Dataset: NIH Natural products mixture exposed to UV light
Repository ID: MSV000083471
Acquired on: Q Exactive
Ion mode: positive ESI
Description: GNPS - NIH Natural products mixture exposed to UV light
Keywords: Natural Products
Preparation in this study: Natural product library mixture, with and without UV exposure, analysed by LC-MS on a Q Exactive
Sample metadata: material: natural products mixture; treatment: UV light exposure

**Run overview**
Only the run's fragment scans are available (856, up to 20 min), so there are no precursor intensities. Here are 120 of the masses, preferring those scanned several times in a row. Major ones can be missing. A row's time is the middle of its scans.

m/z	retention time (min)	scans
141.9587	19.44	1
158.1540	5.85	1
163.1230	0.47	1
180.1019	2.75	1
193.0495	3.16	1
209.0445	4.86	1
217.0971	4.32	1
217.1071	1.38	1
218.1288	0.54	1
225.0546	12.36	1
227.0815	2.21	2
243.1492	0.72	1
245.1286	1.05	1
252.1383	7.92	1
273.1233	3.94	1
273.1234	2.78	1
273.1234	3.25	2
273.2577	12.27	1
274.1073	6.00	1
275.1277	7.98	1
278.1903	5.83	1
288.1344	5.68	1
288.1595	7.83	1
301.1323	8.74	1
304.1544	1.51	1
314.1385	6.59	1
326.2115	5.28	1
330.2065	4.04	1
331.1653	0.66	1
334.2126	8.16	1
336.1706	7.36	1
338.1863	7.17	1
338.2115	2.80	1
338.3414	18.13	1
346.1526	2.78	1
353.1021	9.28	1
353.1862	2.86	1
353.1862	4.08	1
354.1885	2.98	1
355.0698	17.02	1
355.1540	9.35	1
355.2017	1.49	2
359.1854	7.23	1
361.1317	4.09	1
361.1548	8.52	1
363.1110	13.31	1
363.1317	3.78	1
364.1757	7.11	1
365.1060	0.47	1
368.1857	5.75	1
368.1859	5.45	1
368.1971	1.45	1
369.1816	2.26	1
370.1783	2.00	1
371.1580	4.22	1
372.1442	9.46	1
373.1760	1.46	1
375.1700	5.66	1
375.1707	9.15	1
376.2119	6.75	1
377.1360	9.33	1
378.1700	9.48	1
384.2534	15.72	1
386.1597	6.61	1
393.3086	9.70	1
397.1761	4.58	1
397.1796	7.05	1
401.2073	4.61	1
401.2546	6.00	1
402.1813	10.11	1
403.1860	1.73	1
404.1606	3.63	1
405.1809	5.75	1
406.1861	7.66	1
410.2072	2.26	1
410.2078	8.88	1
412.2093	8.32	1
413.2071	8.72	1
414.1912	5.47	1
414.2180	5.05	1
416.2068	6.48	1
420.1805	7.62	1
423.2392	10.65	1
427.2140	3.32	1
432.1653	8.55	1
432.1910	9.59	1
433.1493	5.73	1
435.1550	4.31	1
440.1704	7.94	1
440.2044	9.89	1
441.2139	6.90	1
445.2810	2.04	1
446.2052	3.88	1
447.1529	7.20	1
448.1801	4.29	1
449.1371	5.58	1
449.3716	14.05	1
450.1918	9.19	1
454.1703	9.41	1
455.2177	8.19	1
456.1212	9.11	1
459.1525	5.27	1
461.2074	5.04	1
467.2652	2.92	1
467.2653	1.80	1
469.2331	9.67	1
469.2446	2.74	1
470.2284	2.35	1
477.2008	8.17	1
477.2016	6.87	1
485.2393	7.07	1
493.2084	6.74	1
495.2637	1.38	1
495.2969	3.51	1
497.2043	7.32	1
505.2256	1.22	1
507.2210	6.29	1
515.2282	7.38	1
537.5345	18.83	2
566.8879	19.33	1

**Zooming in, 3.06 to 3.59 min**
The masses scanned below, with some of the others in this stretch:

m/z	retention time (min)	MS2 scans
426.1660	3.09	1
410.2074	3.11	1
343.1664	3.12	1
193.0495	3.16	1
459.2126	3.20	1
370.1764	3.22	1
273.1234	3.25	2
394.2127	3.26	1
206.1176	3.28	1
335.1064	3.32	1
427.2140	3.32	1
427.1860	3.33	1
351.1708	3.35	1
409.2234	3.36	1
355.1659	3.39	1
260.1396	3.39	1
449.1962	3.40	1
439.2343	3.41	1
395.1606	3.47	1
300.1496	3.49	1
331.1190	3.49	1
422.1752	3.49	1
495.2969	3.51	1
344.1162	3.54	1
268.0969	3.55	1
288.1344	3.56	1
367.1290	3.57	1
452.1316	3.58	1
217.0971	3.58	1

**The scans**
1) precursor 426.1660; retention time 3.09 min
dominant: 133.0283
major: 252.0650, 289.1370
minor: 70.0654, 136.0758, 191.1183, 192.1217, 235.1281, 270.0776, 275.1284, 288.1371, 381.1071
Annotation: Small ions: 136.0758 C8H10NO+, 70.0654 C4H8N+.

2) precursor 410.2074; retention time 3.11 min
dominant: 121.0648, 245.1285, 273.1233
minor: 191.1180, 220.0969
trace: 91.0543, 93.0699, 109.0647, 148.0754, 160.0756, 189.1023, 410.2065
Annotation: COc1ccccc1CNC(=O)CCC(=O)N1CC2CC(C1)c1cccc(=O)n1C2 or a close isomer (C23H27N3O4, [M+H]+). Confidence 1.00. Likely class: Lupin alkaloids.
Peak assignments:
  121.0648 C8H9O+
  191.1180 C11H15N2O+
  220.0969 C12H14NO3+
  245.1285 C14H17N2O2+
  273.1233 C15H17N2O3+
  410.2065 precursor
Possible structures for C23H27N3O4 [M+H]+ (probability):
  COc1ccccc1CNC(=O)CCC(=O)N1CC2CC(C1)c1cccc(=O)n1C2: 0.34
  none of these: 0.66

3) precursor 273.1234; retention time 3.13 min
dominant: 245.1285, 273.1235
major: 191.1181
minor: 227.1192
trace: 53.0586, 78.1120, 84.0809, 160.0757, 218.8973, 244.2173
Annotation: The ion is C15H17N2O3+. Confidence 0.99.
Peak assignments:
  160.0757 C10H10NO+
  191.1181 C11H15N2O+
  245.1285 C14H17N2O2+
  273.1235 precursor

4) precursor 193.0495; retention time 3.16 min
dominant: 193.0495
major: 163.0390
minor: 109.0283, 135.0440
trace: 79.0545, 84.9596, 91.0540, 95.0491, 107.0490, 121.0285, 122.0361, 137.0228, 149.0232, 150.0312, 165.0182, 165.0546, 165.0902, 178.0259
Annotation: The ion is C10H9O4+. Confidence 1.00.
Peak assignments:
  79.0545 C6H7+
  95.0491 C6H7O+
  107.0490 C7H7O+
  109.0283 C6H5O2+
  121.0285 C7H5O2+
  135.0440 C8H7O2+
  137.0228 C7H5O3+
  149.0232 C8H5O3+
  150.0312 C8H6O3+•
  163.0390 C9H7O3+
  165.0546 C9H9O3+
  178.0259 C9H6O4+•
  193.0495 precursor

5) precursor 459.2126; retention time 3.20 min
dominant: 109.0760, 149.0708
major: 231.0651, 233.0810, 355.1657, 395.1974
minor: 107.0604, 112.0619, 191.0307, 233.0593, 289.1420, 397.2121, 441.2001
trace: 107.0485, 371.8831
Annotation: Precursor loses CH2O2 + H2O to 395.1974. Small ions: 109.0760 C6H9N2+, 107.0604 C6H7N2+.

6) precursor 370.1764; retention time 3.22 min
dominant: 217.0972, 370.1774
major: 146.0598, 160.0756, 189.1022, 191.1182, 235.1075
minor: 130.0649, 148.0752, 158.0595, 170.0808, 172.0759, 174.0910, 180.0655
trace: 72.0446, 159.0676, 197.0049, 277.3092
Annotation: Level 3: C20H23N3O4 | [M+H]+ | COc1ccc(NC(=O)N2CC3CC(C2)c2cccc(=O)n2C3)c(OC)c1 or isomer Could also be COc1ccc(OC)c(NC(=O)N2CC3CC(C2)c2cccc(=O)n2C3)c1. Belongs to Alkaloids and derivatives / Lupin alkaloids.
Peak assignments:
  130.0649 C9H8N+
  146.0598 C9H8NO+
  148.0752 C9H10NO+
  158.0595 C10H8NO+
  160.0756 C10H10NO+
  172.0759 C11H10NO+
  174.0910 C11H12NO+
  180.0655 C9H10NO3+
  189.1022 C11H13N2O+
  191.1182 C11H15N2O+
  217.0972 C12H13N2O2+
  235.1075 C12H15N2O3+
  370.1774 precursor

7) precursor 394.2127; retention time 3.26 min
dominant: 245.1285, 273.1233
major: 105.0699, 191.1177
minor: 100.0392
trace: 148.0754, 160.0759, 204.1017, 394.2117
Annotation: C23H27N3O3, [M+H]+, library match (level 2). SMILES CC(NC(=O)CCC(=O)N1CC2CC(C1)c1cccc(=O)n1C2)c1ccccc1 Could also be O=C(CCC(=O)N1CC2CC(C1)c1cccc(=O)n1C2)NCCc1ccccc1.
Peak assignments:
  100.0392 C4H6NO2+
  105.0699 C8H9+
  148.0754 C9H10NO+
  160.0759 C10H10NO+
  191.1177 C11H15N2O+
  204.1017 C12H14NO2+
  245.1285 C14H17N2O2+
  273.1233 C15H17N2O3+
  394.2117 precursor

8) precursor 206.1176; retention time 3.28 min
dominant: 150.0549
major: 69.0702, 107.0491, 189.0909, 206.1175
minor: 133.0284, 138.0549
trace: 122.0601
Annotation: The ion is C12H16NO2+. Confidence 0.99. Likely class: Benzene and substituted derivatives.
Peak assignments:
  69.0702 C5H9+
  107.0491 C7H7O+
  133.0284 C8H5O2+
  138.0549 C7H8NO2+
  150.0549 C8H8NO2+
  189.0909 C12H13O2+
  206.1175 precursor

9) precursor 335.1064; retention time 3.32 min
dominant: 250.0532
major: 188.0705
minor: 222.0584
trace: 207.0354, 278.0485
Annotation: Likely COc1ccc2c(c1OC)C(=O)N1C(C(=O)NC3CC3)CSC21 (C16H18N2O4S, [M+H]+). Confidence 0.77. Likely class: Isoindoles and derivatives.
Peak assignments:
  188.0705 C11H10NO2+
  222.0584 C11H12NO2S+
  250.0532 C12H12NO3S+
Possible structures for C16H18N2O4S [M+H]+ (probability):
  COc1ccc2c(c1OC)C(=O)N1C(C(=O)NC3CC3)CSC21: 0.77
  C=CCNC(=O)C1CSC2c3ccc(OC)c(OC)c3C(=O)N12: 0.21
  none of these: 0.02

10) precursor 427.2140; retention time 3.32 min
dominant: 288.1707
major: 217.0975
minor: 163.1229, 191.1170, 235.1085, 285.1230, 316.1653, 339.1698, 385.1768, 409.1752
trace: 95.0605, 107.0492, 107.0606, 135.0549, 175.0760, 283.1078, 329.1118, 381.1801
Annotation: Likely CC(C)C(NC(=O)N1CC2CC(C1)c1cccc(=O)n1C2)C(=O)Nc1ccccc1F or a close isomer (C23H27FN4O3, [M+H]+). Confidence 0.89.
Peak assignments:
  163.1229 C10H15N2+
  191.1170 C11H15N2O+
  235.1085 C12H15N2O3+
  285.1230 C16H17N2O3+
  316.1653 C17H22N3O3+
  339.1698 C20H23N2O3+
Possible structures for C23H27FN4O3 [M+H]+ (probability):
  CC(C)C(NC(=O)N1CC2CC(C1)c1cccc(=O)n1C2)C(=O)Nc1ccccc1F: 0.26
  CC(C)C(NC(=O)N1CC2CC(C1)c1cccc(=O)n1C2)C(=O)Nc1ccc(F)cc1: 0.06
  CC(C)C(NC(=O)N1CC2CC(C1)c1cccc(=O)n1C2)C(=O)Nc1cccc(F)c1: 0.04
  none of these: 0.64

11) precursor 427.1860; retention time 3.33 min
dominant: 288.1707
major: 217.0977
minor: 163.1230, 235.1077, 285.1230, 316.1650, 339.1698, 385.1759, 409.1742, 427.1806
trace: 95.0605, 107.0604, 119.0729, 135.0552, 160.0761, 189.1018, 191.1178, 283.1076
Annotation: Best ion formula, uncertain: C23H27N2O6+.

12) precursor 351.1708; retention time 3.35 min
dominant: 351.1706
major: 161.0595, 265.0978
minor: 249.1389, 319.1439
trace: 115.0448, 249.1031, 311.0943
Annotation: Best ion formula, uncertain: C21H23N2O3+. Confidence 0.87.
Peak assignments:
  161.0595 C10H9O2+
  249.1031 C16H13N2O+
  249.1389 C17H17N2+
  265.0978 C16H13N2O2+
  319.1439 C20H19N2O2+
  351.1706 precursor

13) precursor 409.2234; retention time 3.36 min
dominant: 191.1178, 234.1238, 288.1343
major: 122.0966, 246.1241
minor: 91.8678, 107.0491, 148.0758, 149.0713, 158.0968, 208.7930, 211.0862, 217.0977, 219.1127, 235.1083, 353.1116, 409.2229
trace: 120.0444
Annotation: Ion C23H29N4O3+, likely [M+H]+ of C23H28N4O3; structure open. Confidence 0.99. Likely class: Lupin alkaloids.
Peak assignments:
  107.0491 C7H7O+
  122.0966 C8H12N+
  148.0758 C9H10NO+
  149.0713 C8H9N2O+
  158.0968 C11H12N+
  191.1178 C11H15N2O+
  211.0862 C13H11N2O+
  217.0977 C12H13N2O2+
  219.1127 C12H15N2O2+
  234.1238 C12H16N3O2+
  235.1083 C12H15N2O3+
  246.1241 C13H16N3O2+
  288.1343 C15H18N3O3+
  409.2229 precursor
Possible structures for C23H28N4O3 [M+H]+ (probability):
  Cc1ccc(NC(=O)CCNC(=O)N2CC3CC(C2)c2cccc(=O)n2C3)c(C)c1: 0.06
  Cc1ccc(C)c(NC(=O)CCNC(=O)N2CC3CC(C2)c2cccc(=O)n2C3)c1: 0.04
  none of these: 0.90

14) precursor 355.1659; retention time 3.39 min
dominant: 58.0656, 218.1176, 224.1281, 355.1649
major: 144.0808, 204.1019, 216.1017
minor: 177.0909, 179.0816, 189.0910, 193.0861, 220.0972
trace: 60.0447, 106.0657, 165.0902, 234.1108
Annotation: Candidate ion formulas, none certain: C20H23N2O4+ 0.54. The first would be C20H22N2O4 as [M+H]+. Under C20H23N2O4+: fragments: 224.1281 C12H18NO3+, 220.0972 C12H14NO3+, 218.1176 C13H16NO2+, 216.1017 C13H14NO2+, 204.1019 C12H14NO2+, 193.0861 C11H13O3+, 189.0910 C12H13O2+, 179.0816 C9H11N2O2+, 177.0909 C11H13O2+, 144.0808 C10H10N+, 58.0656 C3H8N+.

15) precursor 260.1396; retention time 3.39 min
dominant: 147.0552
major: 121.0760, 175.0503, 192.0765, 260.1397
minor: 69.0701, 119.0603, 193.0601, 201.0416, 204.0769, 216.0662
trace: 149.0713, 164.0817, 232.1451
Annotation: Ion C14H18N3O2+, likely [M+H]+ of C14H17N3O2; structure open. Confidence 0.92.
Peak assignments:
  69.0701 C5H9+
  119.0603 C7H7N2+
  121.0760 C7H9N2+
  147.0552 C8H7N2O+
  175.0503 C9H7N2O2+
  192.0765 C9H10N3O2+
  204.0769 C10H10N3O2+
  260.1397 precursor

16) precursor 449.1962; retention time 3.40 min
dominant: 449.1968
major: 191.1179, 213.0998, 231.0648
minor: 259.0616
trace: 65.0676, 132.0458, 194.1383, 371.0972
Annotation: Appears at about the same time as scan 10, and together they fit one molecule, C23H27FN4O3, as [M+H]+ there and [M+Na]+ here. Likely CC(C)C(NC(=O)N1CC2CC(C1)c1cccc(=O)n1C2)C(=O)Nc1ccccc1F or a close isomer (C23H27FN4O3, [M+Na]+). Confidence 0.85. Likely class: Lupin alkaloids. This ion alone may not settle the call.
Peak assignments:
  132.0458 C5H7FNO2+
  191.1179 C11H15N2O+
  213.0998 C11H14N2NaO+
  449.1968 precursor

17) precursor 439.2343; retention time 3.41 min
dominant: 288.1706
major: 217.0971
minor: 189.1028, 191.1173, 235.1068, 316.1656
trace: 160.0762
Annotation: [M+H]+ of C24H30N4O4; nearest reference C(C)(C)C(NC(=O)N1CC2CC(C1)c1cccc(=O)n1C2)C(=O)Nc1cccc(OC)c1, or a close isomer. Ambiguous: COc1ccc(NC(=O)C(NC(=O)N2CC3CC(C2)c2cccc(=O)n2C3)C(C)C)cc1 fits too.
Peak assignments:
  160.0762 C10H10NO+
  189.1028 C11H13N2O+
  191.1173 C11H15N2O+
  217.0971 C12H13N2O2+
  235.1068 C12H15N2O3+
  288.1706 C16H22N3O2+
  316.1656 C17H22N3O3+

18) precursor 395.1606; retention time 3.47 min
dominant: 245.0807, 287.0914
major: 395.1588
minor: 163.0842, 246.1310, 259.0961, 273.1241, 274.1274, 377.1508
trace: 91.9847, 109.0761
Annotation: Ion C22H23N2O5+, likely [M+H]+ of C22H22N2O5; structure open. Confidence 0.99. Likely class: Coumarins and derivatives.
Peak assignments:
  245.0807 C14H13O4+
  259.0961 C15H15O4+
  273.1241 C15H17N2O3+
  287.0914 C16H15O5+
  395.1588 precursor
Possible structures for C22H22N2O5 [M+H]+ (probability):
  COc1ccc(C(CC(=O)NCc2ccccn2)c2oc(C)cc(=O)c2O)cc1: 0.20
  none of these: 0.80

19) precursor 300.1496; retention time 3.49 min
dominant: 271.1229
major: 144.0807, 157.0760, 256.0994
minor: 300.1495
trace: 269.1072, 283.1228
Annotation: [M+H]+ of C20H17N3. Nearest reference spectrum Komarovicine, c1cnc2c(C3NCCc4c3[nH]c3ccccc43)cccc2c1; the fit is partial, so an isomer is as likely.
Peak assignments:
  144.0807 C10H10N+
  157.0760 C10H9N2+
  256.0994 C18H12N2+•
  269.1072 C19H13N2+
  271.1229 C19H15N2+
  283.1228 C20H15N2+
  300.1495 precursor

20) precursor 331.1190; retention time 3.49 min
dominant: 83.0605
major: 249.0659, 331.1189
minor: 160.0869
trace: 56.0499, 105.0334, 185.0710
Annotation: C19H14N4O2, seen as [M+H]+. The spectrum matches Auranthine, O=C1NC2CCc3nc4ccccc4c(=O)n3C2=Nc2ccccc21 (MSI level 2).
Peak assignments:
  56.0499 C3H6N+
  83.0605 C4H7N2+
  105.0334 C7H5O+ benzoyl
  185.0710 C11H9N2O+
  249.0659 C15H9N2O2+
  331.1189 precursor

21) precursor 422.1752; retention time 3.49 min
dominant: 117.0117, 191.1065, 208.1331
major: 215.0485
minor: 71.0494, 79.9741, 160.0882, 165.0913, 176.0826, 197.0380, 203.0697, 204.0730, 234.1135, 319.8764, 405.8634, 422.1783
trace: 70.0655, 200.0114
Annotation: Small ions: 165.0913 C10H13O2+, 71.0494 C4H7O+.

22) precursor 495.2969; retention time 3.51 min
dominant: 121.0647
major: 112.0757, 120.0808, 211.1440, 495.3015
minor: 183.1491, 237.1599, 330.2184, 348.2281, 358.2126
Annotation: [M+H]+ of C28H38N4O4; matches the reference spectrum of COc1ccc(CNC(=O)C(NC(=O)C2CCN(C(=O)C(N)Cc3ccccc3)CC2)C(C)C)cc1.
Peak assignments:
  112.0757 C6H10NO+
  120.0808 C8H10N+ phenylalanine immonium
  121.0647 C8H9O+ methoxybenzyl
  183.1491 C10H19N2O+
  211.1440 C11H19N2O2+
  237.1599 C13H21N2O2+
  330.2184 C19H28N3O2+
  348.2281 C19H30N3O3+
  358.2126 C20H28N3O3+
  495.3015 precursor

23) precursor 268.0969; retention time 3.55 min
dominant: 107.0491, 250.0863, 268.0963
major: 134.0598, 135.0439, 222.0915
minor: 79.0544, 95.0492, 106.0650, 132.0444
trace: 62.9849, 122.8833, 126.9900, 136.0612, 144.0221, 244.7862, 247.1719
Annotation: Ion C16H14NO3+, likely [M+H]+ of C16H13NO3; structure open. Confidence 0.82.
Peak assignments:
  79.0544 C6H7+
  95.0492 C6H7O+
  106.0650 C7H8N+
  107.0491 C7H7O+
  132.0444 C8H6NO+
  134.0598 C8H8NO+
  135.0439 C8H7O2+
  222.0915 C15H12NO+
  250.0863 C16H12NO2+
  268.0963 precursor

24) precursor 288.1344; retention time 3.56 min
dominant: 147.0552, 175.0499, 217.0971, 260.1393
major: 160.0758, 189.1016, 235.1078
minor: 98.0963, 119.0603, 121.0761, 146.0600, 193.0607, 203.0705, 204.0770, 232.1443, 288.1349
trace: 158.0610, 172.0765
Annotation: Best ion formula, uncertain: C15H18N3O3+. This ion alone may not settle the call. Confidence 0.59.
Peak assignments:
  98.0963 C6H12N+
  119.0603 C7H7N2+
  121.0761 C7H9N2+
  146.0600 C9H8NO+
  147.0552 C8H7N2O+
  160.0758 C10H10NO+
  175.0499 C9H7N2O2+
  189.1016 C11H13N2O+
  193.0607 C9H9N2O3+
  203.0705 C12H11O3+
  204.0770 C10H10N3O2+
  217.0971 C12H13N2O2+
  232.1443 C13H18N3O+
  235.1078 C12H15N2O3+
  260.1393 C14H18N3O2+
  288.1349 precursor

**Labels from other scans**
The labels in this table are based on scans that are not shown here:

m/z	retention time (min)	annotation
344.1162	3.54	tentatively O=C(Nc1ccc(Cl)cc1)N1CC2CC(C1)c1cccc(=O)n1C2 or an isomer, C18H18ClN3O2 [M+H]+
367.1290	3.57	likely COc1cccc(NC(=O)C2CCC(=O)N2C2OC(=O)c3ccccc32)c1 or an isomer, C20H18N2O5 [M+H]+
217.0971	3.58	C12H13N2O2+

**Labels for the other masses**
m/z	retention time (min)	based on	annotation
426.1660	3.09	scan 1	not assigned
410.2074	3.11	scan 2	COc1ccccc1CNC(=O)CCC(=O)N1CC2CC(C1)c1cccc(=O)n1C2 or an isomer, C23H27N3O4 [M+H]+
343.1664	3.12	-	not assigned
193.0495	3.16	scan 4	C10H9O4+
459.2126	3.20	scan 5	not assigned
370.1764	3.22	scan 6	tentatively COc1ccc(NC(=O)N2CC3CC(C2)c2cccc(=O)n2C3)c(OC)c1 or an isomer, C20H23N3O4 [M+H]+
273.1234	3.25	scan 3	C15H17N2O3+
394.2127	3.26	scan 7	putatively CC(NC(=O)CCC(=O)N1CC2CC(C1)c1cccc(=O)n1C2)c1ccccc1 or an isomer, C23H27N3O3 [M+H]+
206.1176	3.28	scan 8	C12H16NO2+
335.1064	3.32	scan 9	likely COc1ccc2c(c1OC)C(=O)N1C(C(=O)NC3CC3)CSC21, C16H18N2O4S [M+H]+
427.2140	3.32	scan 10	likely CC(C)C(NC(=O)N1CC2CC(C1)c1cccc(=O)n1C2)C(=O)Nc1ccccc1F or an isomer, C23H27FN4O3 [M+H]+
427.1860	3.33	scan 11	tentatively C23H27N2O6+
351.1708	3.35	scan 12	tentatively C21H23N2O3+
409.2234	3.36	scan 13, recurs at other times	probably C23H28N4O3 [M+H]+ (perhaps background, or a peak's tail)
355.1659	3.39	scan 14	not assigned
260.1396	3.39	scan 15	probably C14H17N3O2 [M+H]+
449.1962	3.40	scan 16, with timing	probably [M+Na]+ of the molecule that gives 427.2140 (C23H27FN4O3)
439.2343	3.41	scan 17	tentatively COc1cccc(NC(=O)C(NC(=O)N2CC3CC(C2)c2cccc(=O)n2C3)C(C)C)c1 or an isomer, C24H30N4O4 [M+H]+
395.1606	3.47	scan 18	probably C22H22N2O5 [M+H]+
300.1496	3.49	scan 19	tentatively Komarovicine or an isomer, C20H17N3 [M+H]+
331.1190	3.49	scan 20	putatively Auranthine, C19H14N4O2 [M+H]+
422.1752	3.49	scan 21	not assigned
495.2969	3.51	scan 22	putatively COc1ccc(CNC(=O)C(NC(=O)C2CCN(C(=O)C(N)Cc3ccccc3)CC2)C(C)C)cc1, C28H38N4O4 [M+H]+
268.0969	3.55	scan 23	probably C16H13NO3 [M+H]+
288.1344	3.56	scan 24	tentatively C15H18N3O3+
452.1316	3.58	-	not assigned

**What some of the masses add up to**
- At 3.32 min, 2 masses probably come from one molecule, likely CC(C)C(NC(=O)N1CC2CC(C1)c1cccc(=O)n1C2)C(=O)Nc1ccccc1F or an isomer (C23H27FN4O3): 427.2140 [M+H]+ and 449.1962 [M+Na]+.